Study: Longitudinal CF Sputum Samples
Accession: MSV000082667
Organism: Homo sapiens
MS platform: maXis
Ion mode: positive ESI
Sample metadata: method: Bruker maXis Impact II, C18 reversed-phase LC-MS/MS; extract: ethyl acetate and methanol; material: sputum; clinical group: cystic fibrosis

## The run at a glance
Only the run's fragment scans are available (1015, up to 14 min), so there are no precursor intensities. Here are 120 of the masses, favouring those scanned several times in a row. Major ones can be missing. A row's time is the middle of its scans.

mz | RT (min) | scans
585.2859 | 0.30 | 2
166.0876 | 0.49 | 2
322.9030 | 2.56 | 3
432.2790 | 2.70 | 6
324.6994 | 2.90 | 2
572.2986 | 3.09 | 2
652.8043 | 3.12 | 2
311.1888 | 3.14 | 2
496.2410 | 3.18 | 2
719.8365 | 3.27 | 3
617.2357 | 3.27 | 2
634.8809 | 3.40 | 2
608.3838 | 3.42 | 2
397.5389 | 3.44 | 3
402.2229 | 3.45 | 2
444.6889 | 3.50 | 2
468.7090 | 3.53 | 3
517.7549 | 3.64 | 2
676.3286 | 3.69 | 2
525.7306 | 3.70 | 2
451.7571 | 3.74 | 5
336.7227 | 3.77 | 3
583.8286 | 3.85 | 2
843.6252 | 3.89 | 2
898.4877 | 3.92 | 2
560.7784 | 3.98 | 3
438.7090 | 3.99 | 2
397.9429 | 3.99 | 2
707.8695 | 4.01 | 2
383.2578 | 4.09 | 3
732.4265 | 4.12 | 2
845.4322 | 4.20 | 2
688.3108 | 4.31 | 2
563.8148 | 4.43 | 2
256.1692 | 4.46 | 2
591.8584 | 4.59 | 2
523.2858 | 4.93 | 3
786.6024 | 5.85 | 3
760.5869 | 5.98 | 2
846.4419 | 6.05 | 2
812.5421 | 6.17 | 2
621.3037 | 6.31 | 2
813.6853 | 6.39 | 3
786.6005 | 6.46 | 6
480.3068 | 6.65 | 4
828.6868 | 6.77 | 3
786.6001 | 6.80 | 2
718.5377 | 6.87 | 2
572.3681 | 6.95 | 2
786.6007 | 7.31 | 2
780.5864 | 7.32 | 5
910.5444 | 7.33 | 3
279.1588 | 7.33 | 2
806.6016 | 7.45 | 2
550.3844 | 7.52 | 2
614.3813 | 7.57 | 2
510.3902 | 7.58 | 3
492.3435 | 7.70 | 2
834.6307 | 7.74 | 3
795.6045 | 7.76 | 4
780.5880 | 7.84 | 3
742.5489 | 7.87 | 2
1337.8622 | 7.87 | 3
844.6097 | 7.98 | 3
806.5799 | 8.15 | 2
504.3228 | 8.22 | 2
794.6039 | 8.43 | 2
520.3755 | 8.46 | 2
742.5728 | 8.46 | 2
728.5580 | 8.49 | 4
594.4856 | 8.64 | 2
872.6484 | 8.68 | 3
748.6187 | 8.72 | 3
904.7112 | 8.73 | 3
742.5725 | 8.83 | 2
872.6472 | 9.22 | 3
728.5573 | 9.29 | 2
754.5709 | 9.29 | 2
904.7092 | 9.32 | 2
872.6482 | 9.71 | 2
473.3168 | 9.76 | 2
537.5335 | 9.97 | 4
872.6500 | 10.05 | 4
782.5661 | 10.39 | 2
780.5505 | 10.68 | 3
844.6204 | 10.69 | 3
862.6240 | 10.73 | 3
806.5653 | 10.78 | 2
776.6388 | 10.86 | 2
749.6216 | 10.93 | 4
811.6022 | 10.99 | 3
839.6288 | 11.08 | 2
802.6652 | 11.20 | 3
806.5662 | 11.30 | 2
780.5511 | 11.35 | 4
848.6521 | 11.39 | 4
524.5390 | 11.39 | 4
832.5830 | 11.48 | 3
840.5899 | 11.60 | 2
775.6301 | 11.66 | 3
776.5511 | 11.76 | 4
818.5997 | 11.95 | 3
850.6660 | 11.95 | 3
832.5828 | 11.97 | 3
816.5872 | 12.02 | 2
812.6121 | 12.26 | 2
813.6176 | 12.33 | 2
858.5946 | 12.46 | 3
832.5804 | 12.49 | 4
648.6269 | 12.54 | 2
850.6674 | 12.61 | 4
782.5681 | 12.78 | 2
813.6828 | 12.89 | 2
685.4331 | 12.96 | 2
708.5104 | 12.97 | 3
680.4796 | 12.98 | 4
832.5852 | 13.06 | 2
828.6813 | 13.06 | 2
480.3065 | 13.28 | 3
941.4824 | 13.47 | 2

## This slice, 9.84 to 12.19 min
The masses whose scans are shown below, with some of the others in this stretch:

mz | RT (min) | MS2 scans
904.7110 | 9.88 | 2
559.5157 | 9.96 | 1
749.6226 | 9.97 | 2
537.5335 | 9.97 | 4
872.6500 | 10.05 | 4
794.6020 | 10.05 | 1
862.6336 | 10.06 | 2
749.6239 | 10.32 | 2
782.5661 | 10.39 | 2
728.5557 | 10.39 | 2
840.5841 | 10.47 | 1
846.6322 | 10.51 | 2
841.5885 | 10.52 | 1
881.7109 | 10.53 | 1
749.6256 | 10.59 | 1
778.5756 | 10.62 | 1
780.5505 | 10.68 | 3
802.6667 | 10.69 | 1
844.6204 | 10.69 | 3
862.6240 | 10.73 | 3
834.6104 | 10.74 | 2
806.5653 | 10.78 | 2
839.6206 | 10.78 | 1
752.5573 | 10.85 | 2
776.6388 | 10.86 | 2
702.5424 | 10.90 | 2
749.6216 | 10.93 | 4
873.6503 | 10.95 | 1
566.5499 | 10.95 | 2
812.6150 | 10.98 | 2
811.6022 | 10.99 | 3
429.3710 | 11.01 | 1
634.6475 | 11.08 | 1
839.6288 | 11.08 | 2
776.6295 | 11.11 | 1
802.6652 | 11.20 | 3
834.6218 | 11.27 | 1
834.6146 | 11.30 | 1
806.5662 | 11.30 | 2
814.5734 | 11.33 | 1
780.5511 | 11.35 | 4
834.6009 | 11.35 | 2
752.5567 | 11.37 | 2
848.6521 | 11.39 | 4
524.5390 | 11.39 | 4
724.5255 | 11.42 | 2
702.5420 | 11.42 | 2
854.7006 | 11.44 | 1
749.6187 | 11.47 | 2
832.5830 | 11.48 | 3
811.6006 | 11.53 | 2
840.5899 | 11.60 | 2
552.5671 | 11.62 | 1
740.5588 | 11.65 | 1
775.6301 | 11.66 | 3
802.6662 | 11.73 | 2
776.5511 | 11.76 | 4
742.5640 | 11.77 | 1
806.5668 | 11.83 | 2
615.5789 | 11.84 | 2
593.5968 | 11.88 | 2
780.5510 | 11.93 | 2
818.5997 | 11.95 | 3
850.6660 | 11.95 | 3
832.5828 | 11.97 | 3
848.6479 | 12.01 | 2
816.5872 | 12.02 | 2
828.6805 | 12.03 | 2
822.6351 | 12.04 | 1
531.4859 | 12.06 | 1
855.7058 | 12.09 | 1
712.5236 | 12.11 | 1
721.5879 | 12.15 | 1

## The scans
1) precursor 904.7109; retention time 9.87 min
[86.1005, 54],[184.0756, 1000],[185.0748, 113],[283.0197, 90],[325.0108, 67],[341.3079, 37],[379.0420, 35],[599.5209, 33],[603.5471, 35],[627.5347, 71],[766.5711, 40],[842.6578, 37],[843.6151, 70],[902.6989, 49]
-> Ion C54H99NO7P+, likely [M+H]+ of C54H98NO7P; structure open. Confidence 0.86. Likely class: Glycerophospholipids.
Assigned peaks: 627.5347: C41H71O4+

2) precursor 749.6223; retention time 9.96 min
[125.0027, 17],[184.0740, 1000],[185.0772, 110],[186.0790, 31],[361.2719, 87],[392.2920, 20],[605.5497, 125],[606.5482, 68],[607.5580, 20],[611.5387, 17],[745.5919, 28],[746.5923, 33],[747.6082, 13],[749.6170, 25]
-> Tentative composition C42H87NO7P+. What was isolated is the M+1 isotope of that ion. Confidence 0.51.

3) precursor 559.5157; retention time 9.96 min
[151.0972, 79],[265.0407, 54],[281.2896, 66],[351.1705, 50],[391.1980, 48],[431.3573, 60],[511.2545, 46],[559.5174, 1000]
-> Ion formula C34H68N2NaO2+; adduct and structure open. Another ion of the same compound would help confirm this.

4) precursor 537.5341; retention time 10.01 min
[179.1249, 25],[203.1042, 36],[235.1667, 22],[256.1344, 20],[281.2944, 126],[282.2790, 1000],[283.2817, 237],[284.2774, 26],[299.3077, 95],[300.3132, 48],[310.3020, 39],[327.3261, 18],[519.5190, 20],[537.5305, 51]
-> [M+H]+ of C34H68N2O2; a weak lead is N-[2-(hexadecanoylamino)ethyl]hexadecanamide, CCCCCCCCCCCCCCCC(=O)NCCNC(=O)CCCCCCCCCCCCCCC or something close to it. Confidence 0.67. Likely class: Fatty Acyls.
Assigned peaks: 281.2944: C18H37N2+; 282.2790: C18H36NO+; 537.5305: C34H69N2O2+ precursor

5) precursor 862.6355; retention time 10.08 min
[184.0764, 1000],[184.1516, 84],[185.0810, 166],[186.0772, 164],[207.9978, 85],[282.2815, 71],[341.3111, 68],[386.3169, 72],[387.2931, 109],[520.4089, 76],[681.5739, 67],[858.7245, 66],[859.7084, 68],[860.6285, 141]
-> Tentatively the lipid PC 42:6 (C50H88NO8P, [M+H]+). This scan alone may not settle the call. Confidence 0.69.
Assigned peaks: 186.0772: C8H12NO4+

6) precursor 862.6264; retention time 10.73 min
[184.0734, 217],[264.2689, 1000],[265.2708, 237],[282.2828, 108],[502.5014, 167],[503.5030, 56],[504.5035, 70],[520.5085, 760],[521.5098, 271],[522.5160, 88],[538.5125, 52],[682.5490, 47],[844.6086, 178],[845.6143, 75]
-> C46H87NO13, seen as [M+H]+: Hex2Cer 18:1;O2/16:0. Class: dihexosylceramide.
Assigned peaks: 264.2689: C18H34N+; 502.5014: C34H64NO+; 520.5085: C34H66NO2+

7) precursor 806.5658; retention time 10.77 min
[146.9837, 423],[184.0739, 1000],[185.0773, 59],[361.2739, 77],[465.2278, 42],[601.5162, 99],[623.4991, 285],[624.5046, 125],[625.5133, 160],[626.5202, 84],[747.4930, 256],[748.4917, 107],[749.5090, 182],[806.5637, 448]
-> Ion C46H81NO8P+, likely [M+H]+ of C46H80NO8P; structure open. Confidence 0.92. Likely class: Glycerophospholipids.
Assigned peaks: 146.9837: C4H4O4P+; 361.2739: C23H37O3+; 601.5162: C39H69O4+; 626.5202: C37H73NO4P+; 747.4930: C43H72O8P+ (C3H9N lost); 748.4917: C42H71NO8P+ (C4H10 lost); 749.5090: C43H74O8P+ (C3H7N lost); 806.5637: C46H81NO8P+ precursor

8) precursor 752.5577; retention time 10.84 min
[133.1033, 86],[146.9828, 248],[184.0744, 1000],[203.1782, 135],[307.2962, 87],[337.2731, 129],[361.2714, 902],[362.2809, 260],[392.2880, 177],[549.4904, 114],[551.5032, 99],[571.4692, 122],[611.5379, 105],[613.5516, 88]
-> Ion formula C43H79NO7P+; adduct and structure open. Confidence 0.93. Likely class: Glycerophospholipids.
Assigned peaks: 146.9828: C4H4O4P+; 203.1782: C15H23+; 307.2962: C21H39O+; 337.2731: C21H37O3+; 361.2714: C23H37O3+; 392.2880: C20H43NO4P+; 551.5032: C35H67O4+; 571.4692: C37H63O4+; 611.5379: C41H71O3+; 613.5516: C41H73O3+

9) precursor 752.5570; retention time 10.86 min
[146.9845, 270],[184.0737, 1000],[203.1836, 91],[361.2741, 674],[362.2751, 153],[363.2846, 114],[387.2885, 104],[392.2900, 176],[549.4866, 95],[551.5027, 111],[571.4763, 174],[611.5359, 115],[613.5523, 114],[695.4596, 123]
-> Ion formula C43H79NO7P+; adduct and structure open. Confidence 0.99. Likely class: Glycerophospholipids.
Assigned peaks: 146.9845: C4H4O4P+; 361.2741: C23H37O3+; 387.2885: C25H39O3+; 392.2900: C20H43NO4P+; 549.4866: C35H65O4+; 551.5027: C35H67O4+; 611.5359: C41H71O3+; 613.5523: C41H73O3+

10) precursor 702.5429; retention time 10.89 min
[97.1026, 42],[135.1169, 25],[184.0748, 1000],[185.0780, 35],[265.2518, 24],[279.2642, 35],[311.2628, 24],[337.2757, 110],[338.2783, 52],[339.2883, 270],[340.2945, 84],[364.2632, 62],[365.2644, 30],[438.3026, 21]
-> Ion formula C39H77NO7P+; adduct and structure open. Confidence 0.96. Likely class: Glycerophospholipids.
Assigned peaks: 339.2883: C21H39O3+

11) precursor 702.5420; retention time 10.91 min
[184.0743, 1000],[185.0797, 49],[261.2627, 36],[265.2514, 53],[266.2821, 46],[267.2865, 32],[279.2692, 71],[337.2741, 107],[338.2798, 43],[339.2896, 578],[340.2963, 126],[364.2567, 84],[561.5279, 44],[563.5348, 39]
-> Ion formula C39H77NO7P+; adduct and structure open. Confidence 1.00. Likely class: Glycerophospholipids.
Assigned peaks: 265.2514: C18H33O+; 266.2821: C18H36N+; 279.2692: C19H35O+; 337.2741: C21H37O3+; 339.2896: C21H39O3+; 364.2567: C18H39NO4P+; 561.5279: C37H69O3+

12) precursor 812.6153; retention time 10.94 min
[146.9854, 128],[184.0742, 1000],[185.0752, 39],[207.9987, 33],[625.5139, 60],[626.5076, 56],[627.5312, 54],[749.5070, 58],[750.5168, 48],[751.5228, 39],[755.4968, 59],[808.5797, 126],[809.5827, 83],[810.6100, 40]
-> Ion C46H87NO8P+, likely [M+H]+ of C46H86NO8P; structure open. Confidence 0.93. Likely class: Glycerophospholipids.
Assigned peaks: 625.5139: C34H74O7P+; 626.5076: C33H73NO7P+; 627.5312: C41H71O4+

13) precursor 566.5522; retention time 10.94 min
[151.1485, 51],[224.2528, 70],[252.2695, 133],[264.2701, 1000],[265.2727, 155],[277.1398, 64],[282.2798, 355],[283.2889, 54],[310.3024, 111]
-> ceramide; Cer 18:1;O2/18:0; C36H71NO3; [M+H]+.
Assigned peaks: 151.1485: C11H19+; 252.2695: C17H34N+; 264.2701: C18H34N+; 282.2798: C18H36NO+

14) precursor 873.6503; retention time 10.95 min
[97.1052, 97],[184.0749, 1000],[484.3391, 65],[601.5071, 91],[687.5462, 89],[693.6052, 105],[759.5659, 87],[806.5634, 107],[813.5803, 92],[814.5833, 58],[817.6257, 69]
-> Tentative composition C52H91NO7P+. What was isolated is the M+1 isotope of that ion. Confidence 0.52.

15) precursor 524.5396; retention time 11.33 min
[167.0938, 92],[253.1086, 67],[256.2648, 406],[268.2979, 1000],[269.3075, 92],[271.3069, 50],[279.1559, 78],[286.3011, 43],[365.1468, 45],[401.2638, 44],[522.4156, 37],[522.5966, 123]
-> Ion C34H70NO2+, likely [M+H]+ of C34H69NO2; structure open. Confidence 0.90.
Assigned peaks: 256.2648: C16H34NO+; 268.2979: C18H38N+

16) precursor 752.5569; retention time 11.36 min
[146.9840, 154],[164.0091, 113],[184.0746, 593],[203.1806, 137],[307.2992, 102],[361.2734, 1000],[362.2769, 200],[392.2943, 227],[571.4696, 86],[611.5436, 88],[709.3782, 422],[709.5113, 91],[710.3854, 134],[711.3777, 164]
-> Ion formula C43H79NO7P+; adduct and structure open. Confidence 0.98. Likely class: Glycerophospholipids.
Assigned peaks: 146.9840: C4H4O4P+; 164.0091: C4H7NO4P+; 203.1806: C15H23+; 307.2992: C21H39O+; 361.2734: C23H37O3+; 571.4696: C37H63O4+; 611.5436: C41H71O3+; 709.5113: C41H74O7P+ (C2H5N lost)

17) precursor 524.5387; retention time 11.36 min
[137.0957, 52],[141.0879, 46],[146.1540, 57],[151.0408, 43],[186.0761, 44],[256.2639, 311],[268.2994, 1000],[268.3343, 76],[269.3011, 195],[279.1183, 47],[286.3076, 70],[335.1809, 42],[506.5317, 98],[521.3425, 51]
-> Ion C34H70NO2+, likely [M+H]+ of C34H69NO2; structure open. Confidence 0.94.
Ranked candidates for C34H69NO2 [M+H]+: N-[(2S,3R)-3-hydroxyoctadecan-2-yl]hexadecanamide, CCCCCCCCCCCCCCCC(=O)NC(C)C(O)CCCCCCCCCCCCCCC: 0.11; not listed: 0.89
Assigned peaks: 137.0957: C9H13O+; 146.1540: C8H20NO+; 256.2639: C16H34NO+; 268.2994: C18H38N+; 286.3076: C18H40NO+; 506.5317: C34H68NO+ (H2O lost)

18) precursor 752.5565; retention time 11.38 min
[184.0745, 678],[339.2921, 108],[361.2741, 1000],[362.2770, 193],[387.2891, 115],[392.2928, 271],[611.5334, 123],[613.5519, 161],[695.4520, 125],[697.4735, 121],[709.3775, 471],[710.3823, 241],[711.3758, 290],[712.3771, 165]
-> Ion formula C43H79NO7P+; adduct and structure open. Confidence 0.93. Likely class: Glycerophospholipids.
Assigned peaks: 361.2741: C23H37O3+; 387.2891: C25H39O3+; 613.5519: C41H73O3+

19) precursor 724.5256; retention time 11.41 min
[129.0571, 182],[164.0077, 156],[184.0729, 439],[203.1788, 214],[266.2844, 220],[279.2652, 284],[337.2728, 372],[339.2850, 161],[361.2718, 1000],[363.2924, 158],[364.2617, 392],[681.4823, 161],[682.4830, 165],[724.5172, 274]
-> Ion formula C41H75NO7P+; adduct and structure open. Confidence 0.98. Likely class: Glycerophospholipids.
Assigned peaks: 203.1788: C15H23+; 266.2844: C18H36N+; 279.2652: C19H35O+; 337.2728: C21H37O3+; 361.2718: C23H37O3+; 681.4823: C39H70O7P+ (C2H5N lost); 682.4830: C38H69NO7P+ (C3H6 lost); 724.5172: C41H75NO7P+ precursor

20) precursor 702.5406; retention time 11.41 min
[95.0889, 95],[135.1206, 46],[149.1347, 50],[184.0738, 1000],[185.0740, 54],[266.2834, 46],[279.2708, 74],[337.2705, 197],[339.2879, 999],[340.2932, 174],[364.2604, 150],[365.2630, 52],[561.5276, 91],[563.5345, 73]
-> Ion formula C39H77NO7P+; adduct and structure open. Confidence 1.00. Likely class: Glycerophospholipids.
Assigned peaks: 266.2834: C18H36N+; 337.2705: C21H37O3+; 339.2879: C21H39O3+; 561.5276: C37H69O3+

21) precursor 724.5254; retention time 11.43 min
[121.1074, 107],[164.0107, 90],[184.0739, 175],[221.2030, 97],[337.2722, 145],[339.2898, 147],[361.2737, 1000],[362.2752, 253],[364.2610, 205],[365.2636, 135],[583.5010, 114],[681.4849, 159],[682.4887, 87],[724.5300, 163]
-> Ion formula C41H75NO7P+; adduct and structure open. Confidence 0.99. Likely class: Glycerophospholipids.
Assigned peaks: 164.0107: C4H7NO4P+; 337.2722: C21H37O3+; 339.2898: C21H39O3+; 361.2737: C23H37O3+; 681.4849: C39H70O7P+ (C2H5N lost); 724.5300: C41H75NO7P+ precursor

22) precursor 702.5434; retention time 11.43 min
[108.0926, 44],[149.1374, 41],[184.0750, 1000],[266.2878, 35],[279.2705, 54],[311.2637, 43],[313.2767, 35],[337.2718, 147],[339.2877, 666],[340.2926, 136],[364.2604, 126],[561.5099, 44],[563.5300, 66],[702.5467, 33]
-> Ion formula C39H77NO7P+; adduct and structure open. Confidence 0.96. Likely class: Glycerophospholipids.
Assigned peaks: 337.2718: C21H37O3+; 339.2877: C21H39O3+; 702.5467: C39H77NO7P+ precursor

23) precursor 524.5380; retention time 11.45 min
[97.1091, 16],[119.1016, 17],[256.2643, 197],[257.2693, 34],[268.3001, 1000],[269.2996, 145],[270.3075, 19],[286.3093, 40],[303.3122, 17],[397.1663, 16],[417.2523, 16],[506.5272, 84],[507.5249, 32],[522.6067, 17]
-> Ion C34H70NO2+, likely [M+H]+ of C34H69NO2; structure open. Confidence 0.96.
Assigned peaks: 256.2643: C16H34NO+; 268.3001: C18H38N+; 286.3093: C18H40NO+; 506.5272: C34H68NO+ (H2O lost)

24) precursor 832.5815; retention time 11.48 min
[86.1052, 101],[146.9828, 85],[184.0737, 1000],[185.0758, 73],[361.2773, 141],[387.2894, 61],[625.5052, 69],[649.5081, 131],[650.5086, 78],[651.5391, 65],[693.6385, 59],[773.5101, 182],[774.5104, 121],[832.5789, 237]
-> Lipid PC 40:7 (C48H82NO8P, [M+H]+); chains and positions are not fixed. Confidence 0.91.
Assigned peaks: 146.9828: C4H4O4P+; 387.2894: C25H39O3+; 773.5101: C45H74O8P+ (C3H9N lost); 774.5104: C44H73NO8P+ (C4H10 lost); 832.5789: C48H83NO8P+ precursor

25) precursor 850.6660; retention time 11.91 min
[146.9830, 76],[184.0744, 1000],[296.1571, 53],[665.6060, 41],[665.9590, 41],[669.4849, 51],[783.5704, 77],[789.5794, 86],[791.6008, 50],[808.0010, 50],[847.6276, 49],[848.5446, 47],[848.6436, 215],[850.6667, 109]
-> Probably PC O-42:5, C50H92NO7P, as [M+H]+. Confidence 0.75.
Assigned peaks: 146.9830: C4H4O4P+; 669.4849: C38H70O7P+; 850.6667: C50H93NO7P+ precursor

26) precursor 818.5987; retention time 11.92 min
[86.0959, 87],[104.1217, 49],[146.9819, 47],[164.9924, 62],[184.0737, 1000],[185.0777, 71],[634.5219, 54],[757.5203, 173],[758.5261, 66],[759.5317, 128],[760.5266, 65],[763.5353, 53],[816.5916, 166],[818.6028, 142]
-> Tentatively the lipid PC O-40:7 (C48H84NO7P, [M+H]+). Confidence 0.58.
Assigned peaks: 86.0959: C5H12N+; 759.5317: C45H76O7P+ (C3H9N lost); 760.5266: C44H75NO7P+ (C4H10 lost); 818.6028: C48H85NO7P+ precursor

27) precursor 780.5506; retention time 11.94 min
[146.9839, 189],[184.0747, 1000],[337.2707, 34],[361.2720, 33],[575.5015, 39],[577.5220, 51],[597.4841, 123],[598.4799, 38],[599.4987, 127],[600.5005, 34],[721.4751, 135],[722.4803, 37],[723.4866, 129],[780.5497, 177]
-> Tentative composition C42H80NNaO8P+. Confidence 0.62. Likely class: Glycerophospholipids.
Assigned peaks: 146.9839: C4H4O4P+; 577.5220: C37H69O4+; 721.4751: C39H71NaO8P+ (C3H9N lost); 723.4866: C39H73NaO8P+ (C3H7N lost); 780.5497: C42H80NNaO8P+ precursor

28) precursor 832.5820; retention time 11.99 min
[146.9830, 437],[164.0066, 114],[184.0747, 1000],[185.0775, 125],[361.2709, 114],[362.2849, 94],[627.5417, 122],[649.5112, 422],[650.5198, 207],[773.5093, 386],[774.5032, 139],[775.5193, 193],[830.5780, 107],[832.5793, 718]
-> Tentative composition C46H84NNaO8P+. Confidence 0.61. Likely class: Glycerophospholipids.
Assigned peaks: 146.9830: C4H4O4P+; 164.0066: C2H8NNaO4P+; 362.2849: C26H36N+; 773.5093: C43H75NaO8P+ (C3H9N lost); 774.5032: C42H74NNaO8P+ (C4H10 lost); 775.5193: C43H77NaO8P+ (C3H7N lost); 832.5793: C46H84NNaO8P+ precursor

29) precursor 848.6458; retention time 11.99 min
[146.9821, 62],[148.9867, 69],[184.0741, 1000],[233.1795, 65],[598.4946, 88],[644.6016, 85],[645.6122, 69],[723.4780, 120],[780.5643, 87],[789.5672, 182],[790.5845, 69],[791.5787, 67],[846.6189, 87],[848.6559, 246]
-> Ion C50H91NO7P+, likely [M+H]+ of C50H90NO7P; structure open. Confidence 0.81. Likely class: Glycerophospholipids. This scan alone may not settle the call.
Assigned peaks: 598.4946: C35H69NO4P+; 848.6559: C50H91NO7P+ precursor

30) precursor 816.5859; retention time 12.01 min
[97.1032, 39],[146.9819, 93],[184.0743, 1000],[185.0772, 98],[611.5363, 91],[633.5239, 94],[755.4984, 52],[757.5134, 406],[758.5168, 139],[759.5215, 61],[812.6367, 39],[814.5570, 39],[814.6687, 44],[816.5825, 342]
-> Tentatively the lipid PC O-40:8 (C48H82NO7P, [M+H]+). This scan alone may not settle the call. Confidence 0.68.
Assigned peaks: 611.5363: C41H71O3+; 757.5134: C45H74O7P+ (C3H9N lost); 816.5825: C48H83NO7P+ precursor

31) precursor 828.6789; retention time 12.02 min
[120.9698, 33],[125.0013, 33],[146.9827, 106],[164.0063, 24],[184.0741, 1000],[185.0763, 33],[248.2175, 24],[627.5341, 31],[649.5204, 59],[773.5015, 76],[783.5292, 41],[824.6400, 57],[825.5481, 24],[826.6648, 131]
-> Tentative composition C48H95NO7P+. Confidence 0.67.
Assigned peaks: 146.9827: C4H4O4P+; 649.5204: C36H74O7P+

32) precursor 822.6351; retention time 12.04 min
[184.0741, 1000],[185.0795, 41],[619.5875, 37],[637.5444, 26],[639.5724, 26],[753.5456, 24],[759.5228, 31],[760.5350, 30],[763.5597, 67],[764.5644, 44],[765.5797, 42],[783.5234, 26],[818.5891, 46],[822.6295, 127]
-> Probably PC O-40:5, C48H88NO7P, as [M+H]+. Confidence 0.75.
Assigned peaks: 763.5597: C45H80O7P+ (C3H9N lost); 765.5797: C45H82O7P+ (C3H7N lost); 822.6295: C48H89NO7P+ precursor

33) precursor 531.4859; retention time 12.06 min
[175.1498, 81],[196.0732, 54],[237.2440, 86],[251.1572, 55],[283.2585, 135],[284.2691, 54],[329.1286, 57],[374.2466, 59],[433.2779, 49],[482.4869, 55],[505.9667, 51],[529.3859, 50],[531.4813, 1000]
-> Tentative composition C32H64N2NaO2+. Another ion of the same compound would help confirm this.

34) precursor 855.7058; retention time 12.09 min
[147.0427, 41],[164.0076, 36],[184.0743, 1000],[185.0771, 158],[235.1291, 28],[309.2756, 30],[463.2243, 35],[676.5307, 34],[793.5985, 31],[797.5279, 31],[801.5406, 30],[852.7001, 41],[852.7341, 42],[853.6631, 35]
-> Tentatively the lipid PC O-42:3 (C50H96NO7P, [M+H]+). What was isolated is the M+1 isotope of that ion. Confidence 0.64.

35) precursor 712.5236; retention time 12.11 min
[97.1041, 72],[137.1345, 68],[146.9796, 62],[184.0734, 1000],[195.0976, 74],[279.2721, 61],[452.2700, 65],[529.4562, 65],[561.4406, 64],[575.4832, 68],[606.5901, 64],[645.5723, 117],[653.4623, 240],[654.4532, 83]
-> Tentatively the lipid PC O-32:4 (C40H74NO7P, [M+H]+). Confidence 0.51.
Assigned peaks: 561.4406: C35H62O3P+; 654.4532: C36H65NO7P+ (C4H10 lost)

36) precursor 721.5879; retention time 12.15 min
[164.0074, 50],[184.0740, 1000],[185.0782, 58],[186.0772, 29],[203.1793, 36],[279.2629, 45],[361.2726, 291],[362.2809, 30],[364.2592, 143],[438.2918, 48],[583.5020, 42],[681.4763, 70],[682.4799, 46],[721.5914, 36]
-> Tentative composition C40H83NO7P+. What was isolated is the M+1 isotope of that ion. Confidence 0.70.

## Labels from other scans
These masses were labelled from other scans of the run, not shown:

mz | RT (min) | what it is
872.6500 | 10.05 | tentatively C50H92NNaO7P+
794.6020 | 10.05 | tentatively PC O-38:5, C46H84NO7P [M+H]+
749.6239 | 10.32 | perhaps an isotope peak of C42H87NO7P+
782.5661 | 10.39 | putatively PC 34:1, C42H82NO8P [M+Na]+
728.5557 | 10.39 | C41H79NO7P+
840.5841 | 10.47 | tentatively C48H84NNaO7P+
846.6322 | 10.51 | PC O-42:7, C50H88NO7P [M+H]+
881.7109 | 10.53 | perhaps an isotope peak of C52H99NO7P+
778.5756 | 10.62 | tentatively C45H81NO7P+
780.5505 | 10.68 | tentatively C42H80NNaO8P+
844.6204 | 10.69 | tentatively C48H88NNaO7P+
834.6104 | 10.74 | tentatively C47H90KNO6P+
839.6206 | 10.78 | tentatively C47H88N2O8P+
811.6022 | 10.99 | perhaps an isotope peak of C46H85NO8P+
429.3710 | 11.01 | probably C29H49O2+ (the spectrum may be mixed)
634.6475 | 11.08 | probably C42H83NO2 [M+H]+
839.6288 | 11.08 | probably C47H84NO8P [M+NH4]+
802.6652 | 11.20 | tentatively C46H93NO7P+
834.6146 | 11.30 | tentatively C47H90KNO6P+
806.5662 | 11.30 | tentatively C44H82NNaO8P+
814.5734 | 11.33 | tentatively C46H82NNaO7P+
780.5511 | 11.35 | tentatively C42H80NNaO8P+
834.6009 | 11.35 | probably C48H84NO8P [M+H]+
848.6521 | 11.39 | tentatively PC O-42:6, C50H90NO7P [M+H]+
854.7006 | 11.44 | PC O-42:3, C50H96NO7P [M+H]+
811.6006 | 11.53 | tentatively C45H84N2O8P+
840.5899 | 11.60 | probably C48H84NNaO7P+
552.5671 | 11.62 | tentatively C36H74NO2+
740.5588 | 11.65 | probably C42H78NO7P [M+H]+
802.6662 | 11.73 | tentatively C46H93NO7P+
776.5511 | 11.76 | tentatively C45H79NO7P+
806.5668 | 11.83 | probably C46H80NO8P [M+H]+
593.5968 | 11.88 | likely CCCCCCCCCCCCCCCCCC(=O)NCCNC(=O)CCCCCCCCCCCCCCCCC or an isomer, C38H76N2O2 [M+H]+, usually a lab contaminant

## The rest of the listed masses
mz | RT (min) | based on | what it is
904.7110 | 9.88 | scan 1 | probably C54H98NO7P [M+H]+
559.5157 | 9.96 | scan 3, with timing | probably [M+Na]+ of the molecule that gives 537.5335 (tentatively N-[2-(hexadecanoylamino)ethyl]hexadecanamide or an isomer), usually a lab contaminant
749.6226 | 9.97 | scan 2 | perhaps an isotope peak of C42H87NO7P+
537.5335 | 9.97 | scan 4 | tentatively N-[2-(hexadecanoylamino)ethyl]hexadecanamide or an isomer, C34H68N2O2 [M+H]+, usually a lab contaminant
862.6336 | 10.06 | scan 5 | tentatively PC 42:6, C50H88NO8P [M+H]+
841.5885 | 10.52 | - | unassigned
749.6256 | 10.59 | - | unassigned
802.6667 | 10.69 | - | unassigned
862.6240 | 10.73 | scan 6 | putatively Hex2Cer 18:1;O2/16:0, C46H87NO13 [M+H]+
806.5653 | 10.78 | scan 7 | probably C46H80NO8P [M+H]+
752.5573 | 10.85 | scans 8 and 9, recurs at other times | C43H79NO7P+ (perhaps background, or a peak's tail)
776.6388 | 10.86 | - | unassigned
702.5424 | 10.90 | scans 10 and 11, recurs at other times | C39H77NO7P+ (perhaps background, or a peak's tail)
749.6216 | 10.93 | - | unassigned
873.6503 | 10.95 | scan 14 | perhaps an isotope peak of C52H91NO7P+
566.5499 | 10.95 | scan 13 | Cer 18:1;O2/18:0, C36H71NO3 [M+H]+
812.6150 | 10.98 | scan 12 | probably C46H86NO8P [M+H]+
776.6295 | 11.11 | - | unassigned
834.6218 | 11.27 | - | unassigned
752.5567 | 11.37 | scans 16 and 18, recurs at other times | C43H79NO7P+ (perhaps background, or a peak's tail)
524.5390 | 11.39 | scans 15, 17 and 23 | probably C34H69NO2 [M+H]+
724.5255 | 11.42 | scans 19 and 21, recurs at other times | C41H75NO7P+ (perhaps background, or a peak's tail)
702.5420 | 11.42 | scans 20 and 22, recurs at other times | C39H77NO7P+ (perhaps background, or a peak's tail)
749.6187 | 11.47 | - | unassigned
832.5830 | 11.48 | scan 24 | PC 40:7, C48H82NO8P [M+H]+
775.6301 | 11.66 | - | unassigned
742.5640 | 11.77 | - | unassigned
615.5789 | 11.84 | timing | probably [M+Na]+ of the molecule that gives 593.5968 (C38H76N2O2), usually a lab contaminant
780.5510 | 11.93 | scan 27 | tentatively C42H80NNaO8P+
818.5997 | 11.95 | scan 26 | tentatively PC O-40:7, C48H84NO7P [M+H]+
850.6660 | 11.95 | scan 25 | likely PC O-42:5, C50H92NO7P [M+H]+
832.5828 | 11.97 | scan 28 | tentatively C46H84NNaO8P+
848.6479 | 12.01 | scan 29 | probably C50H90NO7P [M+H]+
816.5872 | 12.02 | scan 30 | tentatively PC O-40:8, C48H82NO7P [M+H]+
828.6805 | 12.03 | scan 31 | tentatively C48H95NO7P+
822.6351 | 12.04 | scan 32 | likely PC O-40:5, C48H88NO7P [M+H]+
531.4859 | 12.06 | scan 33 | tentatively C32H64N2NaO2+
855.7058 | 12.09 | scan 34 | perhaps an isotope peak of C50H97NO7P+
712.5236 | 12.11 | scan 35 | tentatively PC O-32:4, C40H74NO7P [M+H]+
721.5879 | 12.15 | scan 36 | perhaps an isotope peak of C40H83NO7P+

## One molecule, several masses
- At 9.97 min, 2 masses probably come from one molecule, tentatively N-[2-(hexadecanoylamino)ethyl]hexadecanamide or an isomer (C34H68N2O2), usually a lab contaminant: 537.5335 [M+H]+ and 559.5157 [M+Na]+.
- At 11.88 min, 2 masses probably come from one molecule, likely CCCCCCCCCCCCCCCCCC(=O)NCCNC(=O)CCCCCCCCCCCCCCCCC or an isomer (C38H76N2O2), usually a lab contaminant: 593.5968 [M+H]+ and 615.5789 [M+Na]+.